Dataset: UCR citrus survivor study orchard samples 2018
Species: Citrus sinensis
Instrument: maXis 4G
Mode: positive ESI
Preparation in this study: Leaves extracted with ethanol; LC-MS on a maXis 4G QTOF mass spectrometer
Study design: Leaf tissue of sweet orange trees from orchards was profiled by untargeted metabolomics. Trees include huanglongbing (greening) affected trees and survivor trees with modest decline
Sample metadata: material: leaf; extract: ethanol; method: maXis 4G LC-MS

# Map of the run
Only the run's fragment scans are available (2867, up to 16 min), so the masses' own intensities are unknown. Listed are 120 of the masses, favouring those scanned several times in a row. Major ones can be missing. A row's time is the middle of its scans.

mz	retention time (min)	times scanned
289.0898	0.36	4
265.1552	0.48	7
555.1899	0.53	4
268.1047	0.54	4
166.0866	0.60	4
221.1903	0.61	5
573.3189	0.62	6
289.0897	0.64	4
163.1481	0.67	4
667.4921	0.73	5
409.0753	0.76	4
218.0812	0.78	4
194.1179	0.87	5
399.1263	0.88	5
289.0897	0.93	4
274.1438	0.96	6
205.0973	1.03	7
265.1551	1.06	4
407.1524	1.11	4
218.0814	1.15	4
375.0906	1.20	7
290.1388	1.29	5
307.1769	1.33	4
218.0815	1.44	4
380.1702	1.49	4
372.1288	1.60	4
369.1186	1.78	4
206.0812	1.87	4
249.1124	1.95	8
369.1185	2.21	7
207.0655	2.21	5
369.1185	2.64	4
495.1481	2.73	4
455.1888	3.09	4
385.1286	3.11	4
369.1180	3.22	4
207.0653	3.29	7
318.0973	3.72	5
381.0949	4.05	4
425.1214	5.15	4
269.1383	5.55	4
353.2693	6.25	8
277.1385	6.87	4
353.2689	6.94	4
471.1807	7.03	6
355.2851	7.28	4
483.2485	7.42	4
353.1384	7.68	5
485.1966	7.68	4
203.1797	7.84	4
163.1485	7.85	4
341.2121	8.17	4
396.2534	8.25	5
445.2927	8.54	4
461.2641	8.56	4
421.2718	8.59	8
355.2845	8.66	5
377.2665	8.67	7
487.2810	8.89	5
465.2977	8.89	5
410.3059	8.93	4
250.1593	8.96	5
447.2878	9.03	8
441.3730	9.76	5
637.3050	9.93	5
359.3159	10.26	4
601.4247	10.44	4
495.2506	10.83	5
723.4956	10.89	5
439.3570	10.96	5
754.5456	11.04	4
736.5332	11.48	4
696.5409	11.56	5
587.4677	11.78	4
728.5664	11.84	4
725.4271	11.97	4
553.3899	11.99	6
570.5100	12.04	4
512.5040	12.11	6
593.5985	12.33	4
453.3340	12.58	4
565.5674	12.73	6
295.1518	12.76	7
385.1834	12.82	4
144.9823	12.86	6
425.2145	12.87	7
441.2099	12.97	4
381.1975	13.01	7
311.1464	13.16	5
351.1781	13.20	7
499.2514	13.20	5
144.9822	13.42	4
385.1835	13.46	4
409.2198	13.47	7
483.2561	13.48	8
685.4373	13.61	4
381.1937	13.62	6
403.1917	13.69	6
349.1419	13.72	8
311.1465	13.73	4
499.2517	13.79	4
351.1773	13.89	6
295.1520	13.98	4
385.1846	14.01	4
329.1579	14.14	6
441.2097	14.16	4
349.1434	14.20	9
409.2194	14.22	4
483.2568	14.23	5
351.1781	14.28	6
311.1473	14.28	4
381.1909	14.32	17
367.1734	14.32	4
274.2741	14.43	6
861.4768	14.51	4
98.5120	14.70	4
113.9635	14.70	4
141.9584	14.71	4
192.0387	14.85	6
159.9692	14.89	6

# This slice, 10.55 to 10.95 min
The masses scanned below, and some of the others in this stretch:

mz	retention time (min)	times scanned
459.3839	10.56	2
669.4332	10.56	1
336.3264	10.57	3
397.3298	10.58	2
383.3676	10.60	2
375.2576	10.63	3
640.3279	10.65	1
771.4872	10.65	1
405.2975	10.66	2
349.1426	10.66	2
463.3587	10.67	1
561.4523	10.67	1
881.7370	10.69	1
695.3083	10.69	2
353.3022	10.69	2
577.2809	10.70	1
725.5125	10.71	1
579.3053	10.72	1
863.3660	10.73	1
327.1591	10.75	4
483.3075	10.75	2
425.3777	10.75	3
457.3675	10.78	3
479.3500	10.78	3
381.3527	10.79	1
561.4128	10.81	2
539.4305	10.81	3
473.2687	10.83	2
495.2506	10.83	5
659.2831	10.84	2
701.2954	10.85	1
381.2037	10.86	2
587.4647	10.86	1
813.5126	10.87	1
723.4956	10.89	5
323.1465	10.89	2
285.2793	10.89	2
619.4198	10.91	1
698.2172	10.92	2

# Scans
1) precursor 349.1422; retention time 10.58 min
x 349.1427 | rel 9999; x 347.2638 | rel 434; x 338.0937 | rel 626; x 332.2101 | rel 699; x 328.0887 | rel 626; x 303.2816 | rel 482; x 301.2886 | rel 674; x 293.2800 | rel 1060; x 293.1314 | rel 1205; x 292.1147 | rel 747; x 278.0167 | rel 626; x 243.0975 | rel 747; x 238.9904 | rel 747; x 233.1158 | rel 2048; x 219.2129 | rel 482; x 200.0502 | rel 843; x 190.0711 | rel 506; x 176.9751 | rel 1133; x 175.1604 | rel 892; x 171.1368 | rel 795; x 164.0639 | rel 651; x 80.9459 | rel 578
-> The ion is C20H22NaO4+. Another ion of the same compound would help confirm this.

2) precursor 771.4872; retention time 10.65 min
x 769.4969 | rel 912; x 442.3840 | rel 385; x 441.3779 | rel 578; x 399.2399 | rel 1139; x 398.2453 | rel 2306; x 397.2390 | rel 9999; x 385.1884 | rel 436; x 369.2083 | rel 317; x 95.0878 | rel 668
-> Best ion formula, uncertain: C50H59N8+. Estimated probability 0.60.
Assigned peaks:
- 385.1884: C21H21N8+
- 397.2390: C26H29N4+
- 399.2399: C25H29N5+•

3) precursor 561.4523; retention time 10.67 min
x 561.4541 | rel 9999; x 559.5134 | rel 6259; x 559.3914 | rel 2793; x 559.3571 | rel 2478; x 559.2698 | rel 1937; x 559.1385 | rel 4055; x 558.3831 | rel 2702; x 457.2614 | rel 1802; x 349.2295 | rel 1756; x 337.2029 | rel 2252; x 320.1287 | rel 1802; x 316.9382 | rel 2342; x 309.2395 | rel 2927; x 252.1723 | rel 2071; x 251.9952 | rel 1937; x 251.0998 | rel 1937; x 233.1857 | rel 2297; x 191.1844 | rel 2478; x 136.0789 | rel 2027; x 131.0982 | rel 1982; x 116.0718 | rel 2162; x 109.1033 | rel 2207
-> Best ion formula, uncertain: C35H61O5+. This scan alone may not settle the call. Some main peaks are unassigned, so the spectrum may be mixed.

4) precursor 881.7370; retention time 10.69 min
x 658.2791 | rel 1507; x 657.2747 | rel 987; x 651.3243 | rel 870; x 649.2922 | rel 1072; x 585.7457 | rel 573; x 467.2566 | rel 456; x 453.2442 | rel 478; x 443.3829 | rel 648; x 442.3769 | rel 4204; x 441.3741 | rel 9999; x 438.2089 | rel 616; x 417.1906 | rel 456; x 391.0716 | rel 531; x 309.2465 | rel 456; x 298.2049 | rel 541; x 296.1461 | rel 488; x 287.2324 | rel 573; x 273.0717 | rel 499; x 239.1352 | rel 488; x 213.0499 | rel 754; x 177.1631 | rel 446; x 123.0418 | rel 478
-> Best ion formula, uncertain: C60H97O4+. The call may need more than this one scan. Estimated probability 0.55.
Assigned peaks:
- 177.1631: C13H21+
- 441.3741: C30H49O2+

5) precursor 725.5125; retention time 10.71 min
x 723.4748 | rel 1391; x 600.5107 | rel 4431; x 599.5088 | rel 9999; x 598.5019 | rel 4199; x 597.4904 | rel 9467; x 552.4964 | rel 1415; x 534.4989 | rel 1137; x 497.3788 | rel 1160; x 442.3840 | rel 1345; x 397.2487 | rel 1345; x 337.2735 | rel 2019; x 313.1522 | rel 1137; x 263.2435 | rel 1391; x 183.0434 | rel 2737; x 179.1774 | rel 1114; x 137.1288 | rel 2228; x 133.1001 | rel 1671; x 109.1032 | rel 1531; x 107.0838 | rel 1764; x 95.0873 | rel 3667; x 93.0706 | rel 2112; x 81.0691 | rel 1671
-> The ion is C41H74O8P+. This scan alone may not settle the call.

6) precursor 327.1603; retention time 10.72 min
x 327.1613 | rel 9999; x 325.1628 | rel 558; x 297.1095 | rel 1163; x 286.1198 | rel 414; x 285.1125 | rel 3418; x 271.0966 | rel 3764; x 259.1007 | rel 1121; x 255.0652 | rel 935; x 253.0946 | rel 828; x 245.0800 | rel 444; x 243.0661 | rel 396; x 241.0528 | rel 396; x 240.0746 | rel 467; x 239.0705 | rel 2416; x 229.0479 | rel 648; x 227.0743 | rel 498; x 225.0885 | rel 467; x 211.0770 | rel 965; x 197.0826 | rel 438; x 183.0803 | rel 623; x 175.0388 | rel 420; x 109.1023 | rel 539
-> Formula candidates: C20H23O4+ 0.26. Precursor loses C3H6 to 285.1125, C4H8 to 271.0966.

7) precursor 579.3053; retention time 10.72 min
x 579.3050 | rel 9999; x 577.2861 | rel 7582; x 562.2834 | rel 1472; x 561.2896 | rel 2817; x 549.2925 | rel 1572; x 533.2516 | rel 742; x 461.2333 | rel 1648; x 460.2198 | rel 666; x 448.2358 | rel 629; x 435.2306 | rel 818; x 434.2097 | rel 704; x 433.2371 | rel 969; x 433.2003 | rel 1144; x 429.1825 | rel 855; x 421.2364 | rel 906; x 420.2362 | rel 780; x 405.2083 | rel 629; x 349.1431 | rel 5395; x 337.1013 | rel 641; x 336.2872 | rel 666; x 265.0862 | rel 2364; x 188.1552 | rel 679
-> Precursor loses CH2O to 549.2925.

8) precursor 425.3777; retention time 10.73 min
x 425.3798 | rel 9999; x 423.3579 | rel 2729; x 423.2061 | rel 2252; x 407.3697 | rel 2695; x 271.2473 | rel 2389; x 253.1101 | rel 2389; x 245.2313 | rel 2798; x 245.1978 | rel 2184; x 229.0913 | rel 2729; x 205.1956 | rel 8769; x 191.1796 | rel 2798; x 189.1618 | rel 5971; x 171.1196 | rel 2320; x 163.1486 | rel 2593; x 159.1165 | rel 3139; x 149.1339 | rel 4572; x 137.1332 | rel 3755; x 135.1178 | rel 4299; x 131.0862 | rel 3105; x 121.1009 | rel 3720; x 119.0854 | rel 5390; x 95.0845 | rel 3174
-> The ion is C30H49O+.

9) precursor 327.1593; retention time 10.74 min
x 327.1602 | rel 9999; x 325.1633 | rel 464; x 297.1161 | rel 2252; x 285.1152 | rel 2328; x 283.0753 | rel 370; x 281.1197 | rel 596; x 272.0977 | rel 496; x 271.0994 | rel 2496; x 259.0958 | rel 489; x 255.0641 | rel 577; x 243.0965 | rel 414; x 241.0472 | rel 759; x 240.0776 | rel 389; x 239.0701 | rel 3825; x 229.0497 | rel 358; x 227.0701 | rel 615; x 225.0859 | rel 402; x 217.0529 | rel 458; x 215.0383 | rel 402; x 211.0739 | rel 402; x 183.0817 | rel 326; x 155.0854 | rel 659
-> The ion is C20H23O4+. This scan alone may not settle the call.

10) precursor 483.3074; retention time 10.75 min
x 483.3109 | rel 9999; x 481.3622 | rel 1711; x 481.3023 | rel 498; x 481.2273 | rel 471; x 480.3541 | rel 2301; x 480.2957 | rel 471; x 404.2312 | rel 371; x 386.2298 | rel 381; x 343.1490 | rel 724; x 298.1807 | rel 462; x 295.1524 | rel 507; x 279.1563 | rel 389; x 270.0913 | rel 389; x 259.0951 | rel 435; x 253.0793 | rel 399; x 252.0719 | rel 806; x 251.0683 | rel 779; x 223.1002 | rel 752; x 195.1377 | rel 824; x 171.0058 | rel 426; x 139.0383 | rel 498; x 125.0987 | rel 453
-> Unknown.

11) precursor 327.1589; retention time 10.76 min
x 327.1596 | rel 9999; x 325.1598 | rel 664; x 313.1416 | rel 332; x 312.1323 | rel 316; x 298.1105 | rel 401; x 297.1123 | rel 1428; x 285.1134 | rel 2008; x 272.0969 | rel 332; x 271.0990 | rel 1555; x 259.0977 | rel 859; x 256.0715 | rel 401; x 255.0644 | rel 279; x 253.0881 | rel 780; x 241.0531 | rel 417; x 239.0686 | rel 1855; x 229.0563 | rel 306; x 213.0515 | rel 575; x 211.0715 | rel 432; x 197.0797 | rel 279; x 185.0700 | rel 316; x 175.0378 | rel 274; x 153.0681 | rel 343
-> The ion is C20H23O4+. This scan alone may not settle the call.

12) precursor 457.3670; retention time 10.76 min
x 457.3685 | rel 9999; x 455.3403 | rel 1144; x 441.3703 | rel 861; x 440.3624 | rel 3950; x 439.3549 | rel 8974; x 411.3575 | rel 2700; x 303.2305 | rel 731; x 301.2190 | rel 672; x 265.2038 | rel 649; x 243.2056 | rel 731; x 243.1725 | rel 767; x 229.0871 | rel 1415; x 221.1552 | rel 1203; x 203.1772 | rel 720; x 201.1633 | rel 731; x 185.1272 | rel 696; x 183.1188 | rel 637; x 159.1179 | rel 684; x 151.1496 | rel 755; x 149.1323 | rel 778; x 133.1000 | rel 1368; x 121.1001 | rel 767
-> The ion is C30H49O3+.

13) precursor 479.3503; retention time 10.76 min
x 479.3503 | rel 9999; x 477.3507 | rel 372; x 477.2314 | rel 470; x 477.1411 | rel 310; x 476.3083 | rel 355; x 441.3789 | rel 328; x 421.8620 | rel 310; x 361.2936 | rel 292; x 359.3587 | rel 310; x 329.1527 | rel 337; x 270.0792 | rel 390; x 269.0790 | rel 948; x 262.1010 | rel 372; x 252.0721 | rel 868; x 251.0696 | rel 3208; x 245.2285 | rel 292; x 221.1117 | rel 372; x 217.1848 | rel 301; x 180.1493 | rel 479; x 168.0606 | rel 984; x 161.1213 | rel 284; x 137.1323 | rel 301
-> Best ion formula, uncertain: C30H48NaO3+.

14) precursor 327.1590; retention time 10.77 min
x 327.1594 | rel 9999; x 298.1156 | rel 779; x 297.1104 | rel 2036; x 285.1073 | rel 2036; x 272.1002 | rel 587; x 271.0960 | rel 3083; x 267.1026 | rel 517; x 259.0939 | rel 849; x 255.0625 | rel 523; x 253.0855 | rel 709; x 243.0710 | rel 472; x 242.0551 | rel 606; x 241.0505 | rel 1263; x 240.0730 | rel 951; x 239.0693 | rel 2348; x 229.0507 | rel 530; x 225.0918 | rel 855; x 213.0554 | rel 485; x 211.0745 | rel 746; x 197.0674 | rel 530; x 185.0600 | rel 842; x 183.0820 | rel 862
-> The ion is C20H23O4+. This scan alone may not settle the call.

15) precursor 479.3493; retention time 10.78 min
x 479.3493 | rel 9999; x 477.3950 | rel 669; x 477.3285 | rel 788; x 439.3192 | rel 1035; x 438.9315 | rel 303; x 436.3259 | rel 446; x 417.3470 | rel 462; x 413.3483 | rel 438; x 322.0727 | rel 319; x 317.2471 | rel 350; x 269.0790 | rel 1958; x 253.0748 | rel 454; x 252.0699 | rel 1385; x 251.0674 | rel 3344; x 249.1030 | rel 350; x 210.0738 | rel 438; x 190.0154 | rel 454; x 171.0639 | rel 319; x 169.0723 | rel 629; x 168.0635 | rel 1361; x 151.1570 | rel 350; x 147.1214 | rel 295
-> The ion is C30H48NaO3+. Another ion of the same compound would help confirm this.

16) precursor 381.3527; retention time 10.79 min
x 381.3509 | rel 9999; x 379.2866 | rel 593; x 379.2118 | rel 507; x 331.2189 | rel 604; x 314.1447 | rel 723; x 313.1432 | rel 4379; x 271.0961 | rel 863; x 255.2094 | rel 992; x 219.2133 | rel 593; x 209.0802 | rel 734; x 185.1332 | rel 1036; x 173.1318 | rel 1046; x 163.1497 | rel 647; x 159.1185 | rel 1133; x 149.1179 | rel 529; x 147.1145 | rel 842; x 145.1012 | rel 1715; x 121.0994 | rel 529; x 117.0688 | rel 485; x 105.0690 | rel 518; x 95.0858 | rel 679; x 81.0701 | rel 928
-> Best ion formula, uncertain: C28H45+. This scan alone may not settle the call.

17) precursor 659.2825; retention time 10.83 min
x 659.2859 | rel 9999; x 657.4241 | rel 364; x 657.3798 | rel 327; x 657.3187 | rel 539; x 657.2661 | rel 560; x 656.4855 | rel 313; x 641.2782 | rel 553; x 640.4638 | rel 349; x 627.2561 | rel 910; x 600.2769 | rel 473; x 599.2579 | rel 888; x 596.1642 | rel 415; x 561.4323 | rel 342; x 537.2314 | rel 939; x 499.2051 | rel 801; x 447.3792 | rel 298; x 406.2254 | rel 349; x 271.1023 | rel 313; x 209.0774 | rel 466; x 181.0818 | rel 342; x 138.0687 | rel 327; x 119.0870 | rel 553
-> Best ion formula, uncertain: C36H44NaO10+. This scan alone may not settle the call.

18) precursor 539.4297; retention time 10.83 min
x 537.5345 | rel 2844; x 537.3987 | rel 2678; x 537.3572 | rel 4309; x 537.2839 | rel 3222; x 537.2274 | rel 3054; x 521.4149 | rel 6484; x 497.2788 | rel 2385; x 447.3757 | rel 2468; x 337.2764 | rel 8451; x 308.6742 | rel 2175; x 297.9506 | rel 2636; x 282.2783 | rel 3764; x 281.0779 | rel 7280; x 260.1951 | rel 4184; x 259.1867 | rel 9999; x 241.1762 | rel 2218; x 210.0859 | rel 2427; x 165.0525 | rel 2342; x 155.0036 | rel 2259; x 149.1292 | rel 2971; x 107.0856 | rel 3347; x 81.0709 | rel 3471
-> The ion is C32H59O6+. This scan alone may not settle the call. Some main peaks are unassigned, so the spectrum may be mixed.

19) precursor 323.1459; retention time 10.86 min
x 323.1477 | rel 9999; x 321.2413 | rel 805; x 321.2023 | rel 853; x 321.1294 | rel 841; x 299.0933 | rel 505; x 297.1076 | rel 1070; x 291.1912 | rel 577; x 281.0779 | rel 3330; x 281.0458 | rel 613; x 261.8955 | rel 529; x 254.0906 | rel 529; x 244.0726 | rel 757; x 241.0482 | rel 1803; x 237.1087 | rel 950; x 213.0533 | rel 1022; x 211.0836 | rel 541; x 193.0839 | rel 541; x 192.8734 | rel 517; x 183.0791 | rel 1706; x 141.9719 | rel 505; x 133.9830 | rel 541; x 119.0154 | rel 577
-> No confident match or formula.

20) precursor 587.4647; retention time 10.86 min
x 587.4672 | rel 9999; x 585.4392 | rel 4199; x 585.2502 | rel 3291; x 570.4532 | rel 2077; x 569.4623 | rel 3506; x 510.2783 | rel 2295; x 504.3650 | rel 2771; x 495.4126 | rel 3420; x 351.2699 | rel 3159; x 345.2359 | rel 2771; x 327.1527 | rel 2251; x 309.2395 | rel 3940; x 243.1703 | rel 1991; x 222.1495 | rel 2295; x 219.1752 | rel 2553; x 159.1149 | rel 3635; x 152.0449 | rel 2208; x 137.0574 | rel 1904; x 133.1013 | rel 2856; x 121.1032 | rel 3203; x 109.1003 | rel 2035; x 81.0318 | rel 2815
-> Best ion formula, uncertain: C37H63O5+. This scan alone may not settle the call. Some main peaks are unassigned, so the spectrum may be mixed.

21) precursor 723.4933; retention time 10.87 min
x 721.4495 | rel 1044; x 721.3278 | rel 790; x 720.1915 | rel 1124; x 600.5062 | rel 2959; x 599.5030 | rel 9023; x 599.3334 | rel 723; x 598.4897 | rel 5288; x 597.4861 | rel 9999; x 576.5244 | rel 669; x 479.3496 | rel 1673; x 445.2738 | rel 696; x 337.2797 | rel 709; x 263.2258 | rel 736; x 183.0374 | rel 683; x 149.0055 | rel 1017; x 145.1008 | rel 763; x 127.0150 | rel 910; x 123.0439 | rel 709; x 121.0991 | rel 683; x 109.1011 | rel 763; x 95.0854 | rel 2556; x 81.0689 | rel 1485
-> [M+Na]+ of C39H73O8P; a weak lead is 1-palmitoyl-2-linoleoyl-glycero-3-phosphoethanol, CCCCCC=CCC=CCCCCCCCC(=O)OC(COC(=O)CCCCCCCCCCCCCCC)COP(=O)(O)OCC or something close to it. Estimated probability 0.58.
Ranked candidates for C39H73O8P [M+Na]+:
- 0.14 1-palmitoyl-2-linoleoyl-glycero-3-phosphoethanol, CCCCCC=CCC=CCCCCCCCC(=O)OC(COC(=O)CCCCCCCCCCCCCCC)COP(=O)(O)OCC
- 0.10 CCCCCCC=CCC=CCCCCCCCC(=O)OC(COC(=O)CCCCCCCCCCCCCCC)COP(=O)(O)OC
- 0.08 CCCCCC=CCC=CCCCCCCCC(=O)OC(COC(=O)C(C)CCCCCCCCCCCCC)COP(=O)(O)OCC
- 0.68 not listed
Assigned peaks:
- 81.0689: C6H9+
- 95.0854: C7H11+
- 109.1011: C8H13+
- 123.0439: C7H7O2+
- 145.1008: C11H13+
- 479.3496: C25H52O6P+
- 599.5030: C37H68NaO4+

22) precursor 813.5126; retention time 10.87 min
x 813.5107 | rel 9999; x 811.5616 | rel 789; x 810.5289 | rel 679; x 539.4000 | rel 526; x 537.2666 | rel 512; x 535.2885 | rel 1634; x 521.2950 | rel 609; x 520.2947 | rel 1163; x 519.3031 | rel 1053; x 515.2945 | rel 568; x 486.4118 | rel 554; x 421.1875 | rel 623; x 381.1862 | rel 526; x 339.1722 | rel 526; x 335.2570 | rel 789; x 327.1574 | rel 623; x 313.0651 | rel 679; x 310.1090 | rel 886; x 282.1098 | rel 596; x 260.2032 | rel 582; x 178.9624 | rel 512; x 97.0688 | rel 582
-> Best ion formula, uncertain: C45H74NaO11+. This scan alone may not settle the call.

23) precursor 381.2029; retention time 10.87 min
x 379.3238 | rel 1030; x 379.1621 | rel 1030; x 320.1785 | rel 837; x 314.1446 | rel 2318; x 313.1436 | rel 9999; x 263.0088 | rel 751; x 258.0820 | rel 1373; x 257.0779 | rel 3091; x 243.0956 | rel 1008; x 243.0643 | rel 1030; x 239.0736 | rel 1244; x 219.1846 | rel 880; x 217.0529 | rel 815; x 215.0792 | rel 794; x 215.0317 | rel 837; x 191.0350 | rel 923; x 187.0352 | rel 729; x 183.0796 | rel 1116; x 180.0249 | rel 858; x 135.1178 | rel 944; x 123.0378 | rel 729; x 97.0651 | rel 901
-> Best ion formula, uncertain: C22H30NaO4+. This scan alone may not settle the call.

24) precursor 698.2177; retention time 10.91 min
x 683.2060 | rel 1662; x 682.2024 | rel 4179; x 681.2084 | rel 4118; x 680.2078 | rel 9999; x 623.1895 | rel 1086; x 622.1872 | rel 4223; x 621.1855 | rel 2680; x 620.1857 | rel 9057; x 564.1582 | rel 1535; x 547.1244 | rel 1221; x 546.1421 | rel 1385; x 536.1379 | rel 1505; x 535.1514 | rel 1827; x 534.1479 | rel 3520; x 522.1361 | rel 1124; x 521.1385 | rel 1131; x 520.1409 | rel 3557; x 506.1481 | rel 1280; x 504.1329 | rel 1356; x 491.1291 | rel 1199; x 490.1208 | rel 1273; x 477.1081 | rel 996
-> Formula C31H37F2N3O11S ([M+H]+), rings plus double bonds: 14. No structure assigned.
Assigned peaks:
- 620.1857: C29H32F2N3O8S+ (loss of C2H6O3)
- 621.1855: C30H33F2NO9S+•
- 680.2078: C31H36F2N3O10S+ (loss of H2O)
- 682.2024: C31H36F2N2O11S+•

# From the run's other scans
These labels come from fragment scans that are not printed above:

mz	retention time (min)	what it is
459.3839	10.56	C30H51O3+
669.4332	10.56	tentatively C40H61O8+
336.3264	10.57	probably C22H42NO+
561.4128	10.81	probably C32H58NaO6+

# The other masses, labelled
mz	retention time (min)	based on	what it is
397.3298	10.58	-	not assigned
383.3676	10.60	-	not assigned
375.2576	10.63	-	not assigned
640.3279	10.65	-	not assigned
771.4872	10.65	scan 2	tentatively C50H59N8+
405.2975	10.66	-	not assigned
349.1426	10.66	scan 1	probably C20H22NaO4+
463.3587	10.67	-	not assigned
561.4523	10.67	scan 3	tentatively C35H61O5+ (the spectrum may be mixed)
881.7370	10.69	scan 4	tentatively C60H97O4+
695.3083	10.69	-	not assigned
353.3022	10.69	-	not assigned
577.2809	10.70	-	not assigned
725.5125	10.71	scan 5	probably C41H74O8P+
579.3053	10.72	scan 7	not assigned
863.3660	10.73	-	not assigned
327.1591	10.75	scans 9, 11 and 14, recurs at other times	probably C20H23O4+ (perhaps background, or a peak's tail)
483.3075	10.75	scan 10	not assigned
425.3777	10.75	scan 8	probably C30H49O+
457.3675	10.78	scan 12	probably C30H49O3+
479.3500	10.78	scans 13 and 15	tentatively C30H48NaO3+
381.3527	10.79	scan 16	tentatively C28H45+
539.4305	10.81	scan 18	probably C32H59O6+ (the spectrum may be mixed)
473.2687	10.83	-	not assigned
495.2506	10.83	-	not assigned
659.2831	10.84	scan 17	tentatively C36H44NaO10+
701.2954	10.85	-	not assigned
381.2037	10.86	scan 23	tentatively C22H30NaO4+
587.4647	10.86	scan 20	tentatively C37H63O5+ (the spectrum may be mixed)
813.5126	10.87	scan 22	tentatively C45H74NaO11+
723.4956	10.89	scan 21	tentatively 1-palmitoyl-2-linoleoyl-glycero-3-phosphoethanol or an isomer, C39H73O8P [M+Na]+
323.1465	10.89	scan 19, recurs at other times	not assigned (perhaps background, or a peak's tail)
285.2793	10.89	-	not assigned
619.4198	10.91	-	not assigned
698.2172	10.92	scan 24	probably C31H37F2N3O11S [M+H]+